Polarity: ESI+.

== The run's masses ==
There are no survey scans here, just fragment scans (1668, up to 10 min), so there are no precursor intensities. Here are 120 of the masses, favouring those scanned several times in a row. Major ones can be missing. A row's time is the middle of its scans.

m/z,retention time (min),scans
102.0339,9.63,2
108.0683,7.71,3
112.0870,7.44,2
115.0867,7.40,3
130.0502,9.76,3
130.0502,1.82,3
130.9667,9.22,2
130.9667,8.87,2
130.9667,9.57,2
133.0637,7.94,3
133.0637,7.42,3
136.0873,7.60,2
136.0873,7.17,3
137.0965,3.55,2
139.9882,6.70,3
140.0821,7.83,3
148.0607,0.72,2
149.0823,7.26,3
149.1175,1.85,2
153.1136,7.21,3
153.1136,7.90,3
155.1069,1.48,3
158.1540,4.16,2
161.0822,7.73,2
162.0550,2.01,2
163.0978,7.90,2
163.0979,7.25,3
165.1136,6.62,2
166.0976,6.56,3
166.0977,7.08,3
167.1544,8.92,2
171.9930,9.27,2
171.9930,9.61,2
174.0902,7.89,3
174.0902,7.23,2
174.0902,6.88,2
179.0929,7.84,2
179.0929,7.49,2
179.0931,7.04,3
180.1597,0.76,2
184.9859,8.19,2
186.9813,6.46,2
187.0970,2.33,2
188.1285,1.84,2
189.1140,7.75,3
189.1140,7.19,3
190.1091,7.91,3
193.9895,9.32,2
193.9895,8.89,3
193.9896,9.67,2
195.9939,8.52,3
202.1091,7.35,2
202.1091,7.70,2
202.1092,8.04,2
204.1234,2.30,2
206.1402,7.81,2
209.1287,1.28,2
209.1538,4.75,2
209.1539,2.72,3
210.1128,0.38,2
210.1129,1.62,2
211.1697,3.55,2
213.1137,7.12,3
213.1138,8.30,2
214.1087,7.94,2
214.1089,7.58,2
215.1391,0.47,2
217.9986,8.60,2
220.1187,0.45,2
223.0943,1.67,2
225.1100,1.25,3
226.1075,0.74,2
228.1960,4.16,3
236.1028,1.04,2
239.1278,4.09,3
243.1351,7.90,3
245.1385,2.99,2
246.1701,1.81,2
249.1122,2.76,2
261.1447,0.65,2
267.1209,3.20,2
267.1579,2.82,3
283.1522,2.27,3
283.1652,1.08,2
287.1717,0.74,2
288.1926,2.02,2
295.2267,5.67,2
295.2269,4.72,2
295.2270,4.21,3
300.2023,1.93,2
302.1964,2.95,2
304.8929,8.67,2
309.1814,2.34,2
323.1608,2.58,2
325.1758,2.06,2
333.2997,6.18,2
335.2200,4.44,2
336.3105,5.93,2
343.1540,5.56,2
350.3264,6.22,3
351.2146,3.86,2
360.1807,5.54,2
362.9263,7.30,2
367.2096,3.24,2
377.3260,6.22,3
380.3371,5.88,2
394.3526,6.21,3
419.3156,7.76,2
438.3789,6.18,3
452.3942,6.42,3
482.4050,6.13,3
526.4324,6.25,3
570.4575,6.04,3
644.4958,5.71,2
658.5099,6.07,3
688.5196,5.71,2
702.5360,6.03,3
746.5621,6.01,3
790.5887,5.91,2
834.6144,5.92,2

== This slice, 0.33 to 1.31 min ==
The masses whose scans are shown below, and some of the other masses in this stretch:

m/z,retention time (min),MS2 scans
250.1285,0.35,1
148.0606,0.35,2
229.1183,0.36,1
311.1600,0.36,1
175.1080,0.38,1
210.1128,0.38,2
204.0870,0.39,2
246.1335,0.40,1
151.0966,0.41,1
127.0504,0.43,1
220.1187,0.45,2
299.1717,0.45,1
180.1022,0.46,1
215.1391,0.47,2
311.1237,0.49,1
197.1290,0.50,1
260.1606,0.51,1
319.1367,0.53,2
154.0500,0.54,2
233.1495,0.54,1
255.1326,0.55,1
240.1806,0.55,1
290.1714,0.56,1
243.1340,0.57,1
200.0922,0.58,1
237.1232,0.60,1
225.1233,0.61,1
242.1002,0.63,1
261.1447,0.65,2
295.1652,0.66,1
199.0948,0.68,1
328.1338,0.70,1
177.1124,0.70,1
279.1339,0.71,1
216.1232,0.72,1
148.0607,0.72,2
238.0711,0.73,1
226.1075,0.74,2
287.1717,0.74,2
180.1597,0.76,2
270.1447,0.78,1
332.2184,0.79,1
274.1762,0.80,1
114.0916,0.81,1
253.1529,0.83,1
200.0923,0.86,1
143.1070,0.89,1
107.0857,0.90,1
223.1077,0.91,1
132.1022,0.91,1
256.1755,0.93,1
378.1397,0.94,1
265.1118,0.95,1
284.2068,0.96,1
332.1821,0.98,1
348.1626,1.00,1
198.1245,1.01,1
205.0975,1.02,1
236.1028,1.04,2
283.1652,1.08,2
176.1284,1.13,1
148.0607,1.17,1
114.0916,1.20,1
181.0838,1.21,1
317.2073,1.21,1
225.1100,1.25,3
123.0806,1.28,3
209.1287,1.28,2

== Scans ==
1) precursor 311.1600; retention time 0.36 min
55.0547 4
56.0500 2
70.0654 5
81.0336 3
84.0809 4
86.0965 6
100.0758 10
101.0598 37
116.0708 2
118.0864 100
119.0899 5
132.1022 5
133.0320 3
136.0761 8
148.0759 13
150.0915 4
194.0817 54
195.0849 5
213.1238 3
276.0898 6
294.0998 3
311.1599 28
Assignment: Candidate ion formulas, none certain: C15H23N2O5+, score 0.52. The first would be C15H22N2O5 as [M+H]+. If C15H23N2O5+: fragment formulas: 194.0817 C10H12NO3+, 150.0915 C9H12NO+, 148.0759 C9H10NO+, 136.0761 C8H10NO+, 132.1022 C6H14NO2+, 118.0864 C5H12NO2+, 101.0598 C5H9O2+, 100.0758 C5H10NO+, 86.0965 C5H12N+, 70.0654 C4H8N+, 55.0547 C4H7+.

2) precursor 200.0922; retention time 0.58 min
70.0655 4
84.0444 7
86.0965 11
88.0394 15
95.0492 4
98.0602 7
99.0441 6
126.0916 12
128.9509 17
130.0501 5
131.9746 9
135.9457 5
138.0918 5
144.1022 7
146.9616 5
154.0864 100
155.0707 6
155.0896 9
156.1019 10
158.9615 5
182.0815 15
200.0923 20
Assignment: Tentative composition C9H14NO4+. Likely class: Carboxylic acids and derivatives.
Assigned peaks:
  70.0655 C4H8N+
  84.0444 C4H6NO+
  86.0965 C5H12N+
  88.0394 C3H6NO2+
  95.0492 C6H7O+
  98.0602 C5H8NO+
  99.0441 C5H7O2+
  126.0916 C7H12NO+ loss of C2H2O3
  130.0501 C5H8NO3+ loss of C4H6O
  138.0918 C8H12NO+ loss of CH2O3
  144.1022 C7H14NO2+ loss of C2O2
  154.0864 C8H12NO2+ loss of CH2O2
  155.0707 C8H11O3+ loss of CH3NO
  156.1019 C8H14NO2+ loss of CO2
  182.0815 C9H12NO3+ loss of H2O
  200.0923 C9H14NO4+ precursor

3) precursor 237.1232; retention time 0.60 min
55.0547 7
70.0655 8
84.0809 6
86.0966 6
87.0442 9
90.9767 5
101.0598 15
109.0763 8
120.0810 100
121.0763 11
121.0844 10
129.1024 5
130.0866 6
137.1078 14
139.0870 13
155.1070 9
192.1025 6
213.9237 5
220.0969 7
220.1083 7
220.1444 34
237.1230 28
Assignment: C12H17N2O3+; most likely C12H16N2O3 as [M+H]+. No structure assigned.
Assigned peaks:
  55.0547 C4H7+
  70.0655 C4H8N+
  84.0809 C5H10N+
  86.0966 C5H12N+
  87.0442 C4H7O2+
  101.0598 C5H9O2+
  109.0763 C6H9N2+
  120.0810 C8H10N+
  121.0763 C7H9N2+
  129.1024 C6H13N2O+
  130.0866 C6H12NO2+
  137.1078 C8H13N2+
  139.0870 C7H11N2O+ loss of C5H6O2
  155.1070 C9H15O2+ loss of C3H2N2O
  192.1025 C11H14NO2+ loss of CH3NO
  220.0969 C12H14NO3+ loss of NH3
  237.1230 C12H17N2O3+ precursor

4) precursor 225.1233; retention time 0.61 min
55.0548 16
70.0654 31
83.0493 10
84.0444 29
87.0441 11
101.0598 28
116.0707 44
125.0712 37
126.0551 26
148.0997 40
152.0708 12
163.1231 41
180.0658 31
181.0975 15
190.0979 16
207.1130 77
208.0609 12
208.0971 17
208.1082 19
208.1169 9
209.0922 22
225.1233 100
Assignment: Tentative composition C11H17N2O3+.
Assigned peaks:
  55.0548 C4H7+
  70.0654 C4H8N+
  83.0493 C5H7O+
  84.0444 C4H6NO+
  87.0441 C4H7O2+
  101.0598 C5H9O2+
  116.0707 C5H10NO2+
  125.0712 C6H9N2O+
  126.0551 C6H8NO2+ loss of C5H9NO
  148.0997 C9H12N2+•
  152.0708 C8H10NO2+ loss of C3H7NO
  163.1231 C10H15N2+ loss of CH2O3
  180.0658 C9H10NO3+ loss of C2H7N
  181.0975 C9H13N2O2+ loss of C2H4O
  207.1130 C11H15N2O2+ loss of H2O
  208.0971 C11H14NO3+ loss of NH3
  209.0922 C10H13N2O3+ loss of CH4
  225.1233 C11H17N2O3+ precursor

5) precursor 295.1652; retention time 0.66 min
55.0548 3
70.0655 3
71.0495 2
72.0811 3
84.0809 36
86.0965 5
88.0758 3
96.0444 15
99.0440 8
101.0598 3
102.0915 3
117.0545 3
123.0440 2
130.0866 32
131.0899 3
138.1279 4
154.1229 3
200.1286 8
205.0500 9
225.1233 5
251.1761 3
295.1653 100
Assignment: Ion formula C15H23N2O4+; adduct and structure open. Likely class: Carboxylic acids and derivatives.
Assigned peaks:
  55.0548 C4H7+
  70.0655 C4H8N+
  71.0495 C4H7O+
  72.0811 C4H10N+
  84.0809 C5H10N+
  86.0965 C5H12N+
  88.0758 C4H10NO+
  96.0444 C5H6NO+
  99.0440 C5H7O2+
  101.0598 C5H9O2+
  102.0915 C5H12NO+
  117.0545 C5H9O3+
  123.0440 C7H7O2+
  130.0866 C6H12NO2+
  138.1279 C9H16N+
  154.1229 C9H16NO+
  200.1286 C10H18NO3+ loss of C5H5NO
  225.1233 C11H17N2O3+ loss of C4H6O
  251.1761 C14H23N2O2+ loss of CO2
  295.1653 C15H23N2O4+ precursor

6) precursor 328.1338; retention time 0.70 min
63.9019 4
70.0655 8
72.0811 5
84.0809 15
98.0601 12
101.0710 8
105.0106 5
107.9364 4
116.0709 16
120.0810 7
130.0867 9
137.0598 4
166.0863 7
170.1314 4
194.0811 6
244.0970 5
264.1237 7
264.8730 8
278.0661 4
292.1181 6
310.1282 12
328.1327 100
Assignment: By mass alone: 130.0867 C6H12NO2+, 120.0810 C8H10N+, 116.0709 C5H10NO2+, 101.0710 C4H9N2O+, 98.0601 C5H8NO+, 84.0809 C5H10N+, 72.0811 C4H10N+, 70.0655 C4H8N+. Often a marker: 120.0810 (phenylalanine immonium), 84.0809 (lysine or pipecolate immonium), 70.0655 (proline immonium); isomers are possible.

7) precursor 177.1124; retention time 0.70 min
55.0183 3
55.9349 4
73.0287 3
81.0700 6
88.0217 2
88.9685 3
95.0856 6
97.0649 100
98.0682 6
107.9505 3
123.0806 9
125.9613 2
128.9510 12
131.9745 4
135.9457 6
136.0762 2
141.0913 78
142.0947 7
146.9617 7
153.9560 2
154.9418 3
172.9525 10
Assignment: C8H17O4+; most likely C8H16O4 as [M+H]+. No structure assigned.
Structure candidates for C8H16O4 [M+H]+, most likely first:
  CC(O)C1(O)CCC(O)OC1C (in silico): 0.18
  2,3-Dihydropyrenophorolic acid, CC(O)CCC(O)CCC(=O)O: 0.04
  other: 0.78
Assigned peaks:
  81.0700 C6H9+
  95.0856 C7H11+
  97.0649 C6H9O+
  123.0806 C8H11O+ loss of 3 H2O
  141.0913 C8H13O2+ loss of 2 H2O

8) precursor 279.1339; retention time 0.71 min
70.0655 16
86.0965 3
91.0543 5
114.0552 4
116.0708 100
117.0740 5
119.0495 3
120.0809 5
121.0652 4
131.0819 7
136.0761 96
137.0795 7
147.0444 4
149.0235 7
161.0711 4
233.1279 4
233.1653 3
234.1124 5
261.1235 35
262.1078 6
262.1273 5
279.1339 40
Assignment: [M+H]+ of tyrosyl-proline (C14H18N2O4); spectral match. C1(C(=O)O)CCCN1C(=O)C(N)Cc1ccc(O)cc1.
Assigned peaks:
  70.0655 C4H8N+ pyrrolinium (proline/pyrrolidine immonium)
  86.0965 C5H12N+
  91.0543 C7H7+ benzyl/tropylium
  114.0552 C5H8NO2+
  116.0708 C5H10NO2+
  119.0495 C8H7O+
  120.0809 C8H10N+ phenylalanine immonium
  121.0652 C8H9O+
  136.0761 C8H10NO+ tyrosine immonium
  147.0444 C9H7O2+
  149.0235 C8H5O3+
  234.1124 C13H16NO3+ loss of CH3NO
  262.1078 C14H16NO4+ loss of NH3
  279.1339 C14H19N2O4+ precursor

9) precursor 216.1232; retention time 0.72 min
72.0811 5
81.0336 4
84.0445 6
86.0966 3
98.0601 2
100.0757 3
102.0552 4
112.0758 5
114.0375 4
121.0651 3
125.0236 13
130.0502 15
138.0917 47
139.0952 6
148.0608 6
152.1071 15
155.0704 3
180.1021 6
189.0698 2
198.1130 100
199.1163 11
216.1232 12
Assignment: C10H18NO4+; most likely C10H17NO4 as [M+H]+. No structure assigned.
Structure candidates for C10H17NO4 [M+H]+, most likely first:
  2-(cyclopentylamino)pentanedioic acid, O=C(O)CCC(NC1CCCC1)C(=O)O: 0.19
  other: 0.81
Assigned peaks:
  72.0811 C4H10N+
  81.0336 C5H5O+
  84.0445 C4H6NO+
  102.0552 C4H8NO2+
  112.0758 C6H10NO+
  130.0502 C5H8NO3+ loss of C5H10O
  138.0917 C8H12NO+ loss of C2H6O3
  148.0608 C5H10NO4+ loss of C5H8
  152.1071 C9H14NO+ loss of CH2O2 + H2O
  180.1021 C10H14NO2+ loss of 2 H2O
  198.1130 C10H16NO3+ loss of H2O
  216.1232 C10H18NO4+ precursor

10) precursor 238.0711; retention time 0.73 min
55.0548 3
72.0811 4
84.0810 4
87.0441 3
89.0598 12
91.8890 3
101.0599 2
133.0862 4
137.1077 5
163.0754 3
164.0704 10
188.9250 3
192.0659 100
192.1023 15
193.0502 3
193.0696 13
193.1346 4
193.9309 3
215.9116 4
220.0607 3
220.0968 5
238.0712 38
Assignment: C11H12NO5+; most likely C11H11NO5 as [M+H]+. No structure assigned.
Assigned peaks:
  164.0704 C9H10NO2+ loss of C2H2O3
  192.0659 C10H10NO3+ loss of CH2O2
  238.0712 C11H12NO5+ precursor

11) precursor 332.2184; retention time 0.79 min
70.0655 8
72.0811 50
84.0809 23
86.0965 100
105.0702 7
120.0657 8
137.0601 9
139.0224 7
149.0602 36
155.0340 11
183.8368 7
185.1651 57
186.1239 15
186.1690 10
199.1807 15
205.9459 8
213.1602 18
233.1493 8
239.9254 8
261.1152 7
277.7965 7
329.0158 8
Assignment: C15H30N3O5+; most likely C15H29N3O5 as [M+H]+. No structure assigned.
Assigned peaks:
  70.0655 C4H8N+
  72.0811 C4H10N+
  84.0809 C5H10N+
  86.0965 C5H12N+
  105.0702 C8H9+
  120.0657 C4H10NO3+
  137.0601 C8H9O2+
  149.0602 C9H9O2+
  155.0340 C7H7O4+
  185.1651 C10H21N2O+
  186.1239 C8H16N3O2+
  199.1807 C11H23N2O+
  213.1602 C11H21N2O2+
  233.1493 C10H21N2O4+ loss of C5H9NO

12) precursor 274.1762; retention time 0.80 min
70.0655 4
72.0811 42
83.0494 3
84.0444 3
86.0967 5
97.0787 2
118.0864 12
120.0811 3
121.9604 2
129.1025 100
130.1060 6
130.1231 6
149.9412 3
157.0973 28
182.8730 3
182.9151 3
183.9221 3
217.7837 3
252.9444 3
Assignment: C12H24N3O4+; most likely C12H23N3O4 as [M+H]+. No structure assigned.
Structure candidates for C12H23N3O4 [M+H]+, most likely first:
  Gly-Val-Val, CC(C)C(NC(=O)C(NC(=O)CN)C(C)C)C(=O)O: 0.45
  Val-Gly-Val, CC(C)C(N)C(=O)NCC(=O)NC(C(=O)O)C(C)C: 0.05
  other: 0.50
Assigned peaks:
  72.0811 C4H10N+
  86.0967 C5H12N+
  118.0864 C5H12NO2+
  129.1025 C6H13N2O+
  130.1231 C7H16NO+
  157.0973 C7H13N2O2+

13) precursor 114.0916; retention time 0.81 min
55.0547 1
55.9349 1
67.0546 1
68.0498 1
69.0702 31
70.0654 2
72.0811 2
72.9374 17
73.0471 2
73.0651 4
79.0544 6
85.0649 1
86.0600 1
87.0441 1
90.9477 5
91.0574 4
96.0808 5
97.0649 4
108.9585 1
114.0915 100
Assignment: Ion formula C6H12NO+; adduct and structure open.
Assigned peaks:
  55.0547 C4H7+ loss of C2H5NO
  69.0702 C5H9+ loss of CH3NO
  70.0654 C4H8N+ loss of C2H4O
  72.0811 C4H10N+ loss of C2H2O
  73.0651 C4H9O+ loss of C2H3N
  79.0544 C6H7+ loss of H2O + NH3
  96.0808 C6H10N+ loss of H2O
  97.0649 C6H9O+ loss of NH3
  114.0915 C6H12NO+ precursor

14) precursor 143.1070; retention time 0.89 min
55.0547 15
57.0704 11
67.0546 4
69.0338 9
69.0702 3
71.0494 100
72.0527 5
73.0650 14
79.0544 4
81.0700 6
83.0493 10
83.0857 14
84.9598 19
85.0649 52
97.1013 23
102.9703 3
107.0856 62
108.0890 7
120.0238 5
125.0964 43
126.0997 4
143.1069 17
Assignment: Ion formula C8H15O2+; adduct and structure open.
Assigned peaks:
  55.0547 C4H7+ loss of C4H8O2
  57.0704 C4H9+ loss of C4H6O2
  67.0546 C5H7+ loss of C3H8O2
  69.0338 C4H5O+ loss of C4H10O
  71.0494 C4H7O+ loss of C4H8O
  73.0650 C4H9O+ loss of C4H6O
  79.0544 C6H7+
  81.0700 C6H9+ loss of C2H6O2
  83.0493 C5H7O+ loss of C3H8O
  83.0857 C6H11+ loss of C2H4O2
  85.0649 C5H9O+ loss of C3H6O
  97.1013 C7H13+ loss of CH2O2
  107.0856 C8H11+ loss of 2 H2O
  125.0964 C8H13O+ loss of H2O
  143.1069 C8H15O2+ precursor

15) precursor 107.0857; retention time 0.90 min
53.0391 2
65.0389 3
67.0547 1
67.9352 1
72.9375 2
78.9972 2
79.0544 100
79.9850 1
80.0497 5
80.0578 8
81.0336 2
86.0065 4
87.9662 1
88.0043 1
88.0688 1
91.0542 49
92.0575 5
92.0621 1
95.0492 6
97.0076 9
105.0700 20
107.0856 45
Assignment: Ion formula C8H11+; adduct and structure open.
Structure candidates for C8H12O [M+H-H2O]+, most likely first:
  2,5-dimethylcyclohexa-2,4-dien-1-ol, CC1=CC=C(C)C(O)C1: 0.07
  1,5-dimethylcyclohexa-2,4-dien-1-ol, CC1=CC=CC(C)(O)C1: 0.06
  1,4-dimethylcyclohexa-2,4-dien-1-ol, CC1=CCC(C)(O)C=C1: 0.05
  other: 0.82
Assigned peaks:
  79.0544 C6H7+ loss of C2H4
  91.0542 C7H7+ loss of CH4
  107.0856 C8H11+ precursor

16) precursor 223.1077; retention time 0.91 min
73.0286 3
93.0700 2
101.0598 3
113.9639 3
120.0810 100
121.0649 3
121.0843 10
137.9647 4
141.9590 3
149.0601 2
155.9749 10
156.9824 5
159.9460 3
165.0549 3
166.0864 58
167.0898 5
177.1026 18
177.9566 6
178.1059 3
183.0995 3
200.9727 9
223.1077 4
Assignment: Level 2: Glycyl-L-phenylalanine | C11H14N2O3 | [M+H]+ | NCC(=O)NC(Cc1ccccc1)C(=O)O. Compound class: Organic acids and derivatives / Carboxylic acids and derivatives.
Assigned peaks:
  93.0700 C7H9+
  120.0810 C8H10N+ phenylalanine immonium
  149.0601 C9H9O2+ loss of C2H6N2O
  165.0549 C9H9O3+ loss of C2H6N2
  166.0864 C9H12NO2+ loss of C2H3NO
  177.1026 C10H13N2O+ loss of CH2O2
  223.1077 C11H15N2O3+ precursor

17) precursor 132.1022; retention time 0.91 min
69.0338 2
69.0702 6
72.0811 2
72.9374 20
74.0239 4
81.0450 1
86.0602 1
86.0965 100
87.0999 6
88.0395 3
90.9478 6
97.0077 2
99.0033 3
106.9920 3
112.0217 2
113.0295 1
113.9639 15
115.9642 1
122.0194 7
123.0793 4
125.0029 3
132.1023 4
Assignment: C6H14NO2+; most likely C6H13NO2 as [M+H]+. No structure assigned. Likely class: Carboxylic acids and derivatives.
Structure candidates for C6H13NO2 [M+H]+, most likely first:
  Leucine, CC(C)CC(N)C(=O)O: 0.23
  Isoleucine, CCC(C)C(N)C(=O)O: 0.12
  Norleucine, CCCCC(N)C(=O)O: 0.05
  other: 0.60
Assigned peaks:
  69.0702 C5H9+ loss of CH5NO2
  74.0239 C2H4NO2+ loss of C4H10
  86.0965 C5H12N+ loss of CH2O2
  132.1023 C6H14NO2+ precursor

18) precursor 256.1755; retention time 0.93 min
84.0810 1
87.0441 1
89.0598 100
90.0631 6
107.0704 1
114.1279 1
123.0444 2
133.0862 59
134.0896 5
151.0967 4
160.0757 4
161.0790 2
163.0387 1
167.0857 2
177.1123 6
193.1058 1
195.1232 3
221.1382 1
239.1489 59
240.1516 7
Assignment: C10H22O6, seen as [M+NH4]+; assigned to pentaethylene glycol, OCCOCCOCCOCCOCCO. Likely class: Organooxygen compounds.
Structure candidates for C10H22O6 [M+NH4]+, most likely first:
  pentaethylene glycol, OCCOCCOCCOCCOCCO: 0.90
  other: 0.10
Assigned peaks:
  89.0598 C4H9O2+
  133.0862 C6H13O3+
  151.0967 C6H15O4+
  177.1123 C8H17O4+
  239.1489 C10H23O6+ loss of NH3

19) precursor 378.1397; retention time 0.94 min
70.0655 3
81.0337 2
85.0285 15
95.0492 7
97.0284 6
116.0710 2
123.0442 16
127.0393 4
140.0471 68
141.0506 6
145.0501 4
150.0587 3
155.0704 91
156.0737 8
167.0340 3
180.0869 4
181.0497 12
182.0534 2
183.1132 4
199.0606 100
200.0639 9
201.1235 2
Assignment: [M+NH4]+ of C15H20O10: Glucosyringic acid, COc1cc(C(=O)O)cc(OC)c1OC1OC(CO)C(O)C(O)C1O, or an isomer much like it.
Structure candidates for C15H20O10 [M+NH4]+, most likely first:
  Glucosyringic acid, COc1cc(C(=O)O)cc(OC)c1OC1OC(CO)C(O)C(O)C1O: 0.40
  Benzoic acid + 1O, 2MeO, O-Hex, COc1cc(C(=O)OC2OC(CO)C(O)C(O)C2O)cc(OC)c1O: 0.12
  other: 0.48
Assigned peaks:
  85.0285 C4H5O2+
  95.0492 C6H7O+
  97.0284 C5H5O2+
  123.0442 C7H7O2+
  140.0471 C7H8O3+•
  155.0704 C8H11O3+
  181.0497 C9H9O4+
  199.0606 C9H11O5+

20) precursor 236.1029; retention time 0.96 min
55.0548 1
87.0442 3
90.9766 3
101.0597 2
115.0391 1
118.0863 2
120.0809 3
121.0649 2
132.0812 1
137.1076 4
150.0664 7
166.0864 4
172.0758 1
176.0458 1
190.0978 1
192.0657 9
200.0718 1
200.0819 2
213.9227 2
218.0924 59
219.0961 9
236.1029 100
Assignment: C11H14N3O3+; most likely C11H13N3O3 as [M+H]+. No structure assigned.
Structure candidates for C11H13N3O3 [M+H]+, most likely first:
  4-[(2-oxo-1,3-dihydrobenzimidazol-5-yl)amino]butanoic acid, O=C(O)CCCNc1ccc2[nH]c(=O)[nH]c2c1: 0.49
  other: 0.51
Assigned peaks:
  87.0442 C4H7O2+
  120.0809 C8H10N+
  137.1076 C8H13N2+ loss of C3HNO3
  150.0664 C7H8N3O+ loss of C4H6O2
  166.0864 C9H12NO2+ loss of C2H2N2O
  192.0657 C10H10NO3+ loss of CH4N2
  218.0924 C11H12N3O2+ loss of H2O
  236.1029 C11H14N3O3+ precursor

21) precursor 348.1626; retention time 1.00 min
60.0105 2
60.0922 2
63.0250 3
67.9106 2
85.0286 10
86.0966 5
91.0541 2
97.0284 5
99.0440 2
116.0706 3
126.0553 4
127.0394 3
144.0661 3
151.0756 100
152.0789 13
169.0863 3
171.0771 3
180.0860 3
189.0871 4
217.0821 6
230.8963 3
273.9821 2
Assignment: By mass alone: 151.0756 C9H11O2+, 86.0966 C5H12N+, 85.0286 C4H5O2+. Candidate ion formulas, none certain: C19H26NO3S+, score 0.22.

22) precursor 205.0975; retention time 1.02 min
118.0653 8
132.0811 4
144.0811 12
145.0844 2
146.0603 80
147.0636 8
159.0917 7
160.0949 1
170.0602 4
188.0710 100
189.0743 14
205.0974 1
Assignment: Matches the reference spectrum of Tryptophan. Formula C11H12N2O2, ion [M+H]+, structure NC(Cc1c[nH]c2ccccc12)C(=O)O. The isomer O=C(O)CNCc1c[nH]c2ccccc12 fits about as well.
Assigned peaks:
  118.0653 C8H8N+ loss of C3H5NO2
  132.0811 C9H10N+ loss of C2H3NO2
  144.0811 C10H10N+ loss of CH3NO2
  146.0603 C9H8NO+ loss of C2H5NO
  159.0917 C10H11N2+ loss of CH2O2
  170.0602 C11H8NO+ loss of H2O + NH3
  188.0710 C11H10NO2+ loss of NH3
  205.0974 C11H13N2O2+ precursor

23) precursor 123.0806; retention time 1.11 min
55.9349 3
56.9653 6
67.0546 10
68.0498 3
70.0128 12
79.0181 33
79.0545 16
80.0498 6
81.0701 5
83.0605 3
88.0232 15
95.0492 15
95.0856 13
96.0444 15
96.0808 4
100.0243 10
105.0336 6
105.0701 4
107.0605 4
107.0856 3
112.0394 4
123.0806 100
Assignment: C8H11O+; most likely C8H10O as [M+H]+. No structure assigned.
Assigned peaks:
  67.0546 C5H7+ loss of C3H4O
  79.0181 C5H3O+ loss of C3H8
  79.0545 C6H7+ loss of C2H4O
  81.0701 C6H9+ loss of C2H2O
  95.0492 C6H7O+ loss of C2H4
  95.0856 C7H11+ loss of CO
  105.0701 C8H9+ loss of H2O
  123.0806 C8H11O+ precursor

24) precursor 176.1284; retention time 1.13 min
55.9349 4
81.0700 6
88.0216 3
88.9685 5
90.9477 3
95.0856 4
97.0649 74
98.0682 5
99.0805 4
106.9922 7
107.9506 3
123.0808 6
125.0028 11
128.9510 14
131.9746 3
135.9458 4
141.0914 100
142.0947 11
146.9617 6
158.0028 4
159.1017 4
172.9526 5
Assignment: C8H18NO3+; most likely C8H14O3 as [M+NH4]+. No structure assigned.
Structure candidates for C8H14O3 [M+NH4]+, most likely first:
  5-ethyl-5-[(1R)-1-hydroxyethyl]oxolan-2-one, CCC1(C(C)O)CCC(=O)O1: 0.05
  4-ethyl-5-oxohexanoic acid, CCC(CCC(=O)O)C(C)=O: 0.05
  6-(1-hydroxyethyl)-5-methyloxan-2-one, CC(O)C1OC(=O)CCC1C: 0.04
  other: 0.86
Assigned peaks:
  81.0700 C6H9+
  97.0649 C6H9O+
  99.0805 C6H11O+ loss of C2H7NO2
  123.0808 C8H11O+ loss of 2 H2O + NH3
  141.0914 C8H13O2+ loss of H2O + NH3

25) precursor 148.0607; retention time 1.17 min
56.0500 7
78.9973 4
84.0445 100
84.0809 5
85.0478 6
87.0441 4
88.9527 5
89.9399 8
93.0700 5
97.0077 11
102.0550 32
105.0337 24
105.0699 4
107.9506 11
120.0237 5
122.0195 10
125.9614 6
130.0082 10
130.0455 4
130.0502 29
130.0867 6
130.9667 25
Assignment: C5H9NO4, seen as [M+H]+; assigned to glutamic acid, NC(CCC(=O)O)C(=O)O. Likely class: Carboxylic acids and derivatives.
Structure candidates for C5H9NO4 [M+H]+, most likely first:
  glutamic acid, NC(CCC(=O)O)C(=O)O: 0.91
  other: 0.09
Assigned peaks:
  56.0500 C3H6N+ loss of C2H4O4
  84.0445 C4H6NO+ loss of CH2O2 + H2O
  87.0441 C4H7O2+ loss of CH3NO2
  102.0550 C4H8NO2+ loss of CH2O2
  130.0502 C5H8NO3+ loss of H2O

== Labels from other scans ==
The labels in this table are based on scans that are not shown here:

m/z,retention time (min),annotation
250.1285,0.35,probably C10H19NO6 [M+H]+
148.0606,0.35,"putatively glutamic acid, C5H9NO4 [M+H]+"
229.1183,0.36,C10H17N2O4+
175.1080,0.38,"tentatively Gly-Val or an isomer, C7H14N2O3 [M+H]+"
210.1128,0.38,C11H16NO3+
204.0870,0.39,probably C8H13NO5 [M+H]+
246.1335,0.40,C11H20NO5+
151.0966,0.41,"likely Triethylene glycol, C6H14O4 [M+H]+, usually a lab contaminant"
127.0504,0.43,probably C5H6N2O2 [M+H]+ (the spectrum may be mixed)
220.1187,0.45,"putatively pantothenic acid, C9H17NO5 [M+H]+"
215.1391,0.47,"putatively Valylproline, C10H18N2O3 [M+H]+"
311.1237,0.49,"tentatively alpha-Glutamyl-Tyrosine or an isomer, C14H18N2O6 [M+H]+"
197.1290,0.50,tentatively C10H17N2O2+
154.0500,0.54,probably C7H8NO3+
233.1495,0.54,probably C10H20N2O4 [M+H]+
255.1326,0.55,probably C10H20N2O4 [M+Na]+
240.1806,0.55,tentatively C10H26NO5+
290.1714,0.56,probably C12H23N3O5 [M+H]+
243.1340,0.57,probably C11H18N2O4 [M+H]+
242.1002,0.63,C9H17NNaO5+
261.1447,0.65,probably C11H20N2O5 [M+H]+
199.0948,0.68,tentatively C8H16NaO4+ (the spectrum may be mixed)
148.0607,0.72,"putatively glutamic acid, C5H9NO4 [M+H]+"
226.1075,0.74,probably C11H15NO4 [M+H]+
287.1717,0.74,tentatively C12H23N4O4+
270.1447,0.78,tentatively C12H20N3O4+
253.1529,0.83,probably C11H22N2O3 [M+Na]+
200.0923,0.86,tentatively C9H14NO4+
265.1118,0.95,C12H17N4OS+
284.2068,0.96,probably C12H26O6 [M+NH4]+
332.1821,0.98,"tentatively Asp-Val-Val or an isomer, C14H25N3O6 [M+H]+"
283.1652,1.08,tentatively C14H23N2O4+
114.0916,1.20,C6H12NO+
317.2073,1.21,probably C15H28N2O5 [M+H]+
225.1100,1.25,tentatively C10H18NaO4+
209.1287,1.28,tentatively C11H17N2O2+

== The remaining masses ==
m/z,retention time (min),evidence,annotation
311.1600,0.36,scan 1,unlabelled
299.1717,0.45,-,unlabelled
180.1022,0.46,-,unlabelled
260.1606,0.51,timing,probably [M+NH4]+ of the molecule that gives 243.1340 (C11H18N2O4)
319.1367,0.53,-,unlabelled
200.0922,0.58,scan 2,tentatively C9H14NO4+
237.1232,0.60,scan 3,probably C12H16N2O3 [M+H]+
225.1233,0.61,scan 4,tentatively C11H17N2O3+
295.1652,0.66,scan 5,C15H23N2O4+
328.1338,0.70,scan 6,unlabelled
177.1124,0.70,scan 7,probably C8H16O4 [M+H]+
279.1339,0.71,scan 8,"putatively tyrosyl-proline, C14H18N2O4 [M+H]+"
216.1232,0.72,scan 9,probably C10H17NO4 [M+H]+
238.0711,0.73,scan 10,probably C11H11NO5 [M+H]+
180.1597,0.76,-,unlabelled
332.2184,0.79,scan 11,probably C15H29N3O5 [M+H]+
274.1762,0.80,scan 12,probably C12H23N3O4 [M+H]+
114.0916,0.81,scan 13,C6H12NO+
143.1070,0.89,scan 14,C8H15O2+
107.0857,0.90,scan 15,C8H11+
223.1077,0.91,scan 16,"putatively Glycyl-L-phenylalanine, C11H14N2O3 [M+H]+"
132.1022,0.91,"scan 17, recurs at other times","probably C6H13NO2 [M+H]+ (perhaps background, or a peak's tail)"
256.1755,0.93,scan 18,"pentaethylene glycol, C10H22O6 [M+NH4]+, usually a lab contaminant"
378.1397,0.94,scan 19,"Glucosyringic acid or an isomer, C15H20O10 [M+NH4]+"
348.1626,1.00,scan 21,unlabelled
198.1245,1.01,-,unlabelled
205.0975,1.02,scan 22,"putatively Tryptophan or an isomer, C11H12N2O2 [M+H]+"
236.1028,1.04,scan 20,probably C11H13N3O3 [M+H]+
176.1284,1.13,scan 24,probably C8H14O3 [M+NH4]+
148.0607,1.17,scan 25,"glutamic acid, C5H9NO4 [M+H]+"
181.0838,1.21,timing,probably [M+Na]+ of the molecule that gives 176.1284 (C8H14O3)
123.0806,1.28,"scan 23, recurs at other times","probably C8H10O [M+H]+ (perhaps background, or a peak's tail)"

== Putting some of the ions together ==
- At 0.57 min, 2 masses probably come from one molecule, C11H18N2O4: 243.1340 [M+H]+ and 260.1606 [M+NH4]+.
- At 1.13 min, 2 masses probably come from one molecule, C8H14O3: 176.1284 [M+NH4]+ and 181.0838 [M+Na]+.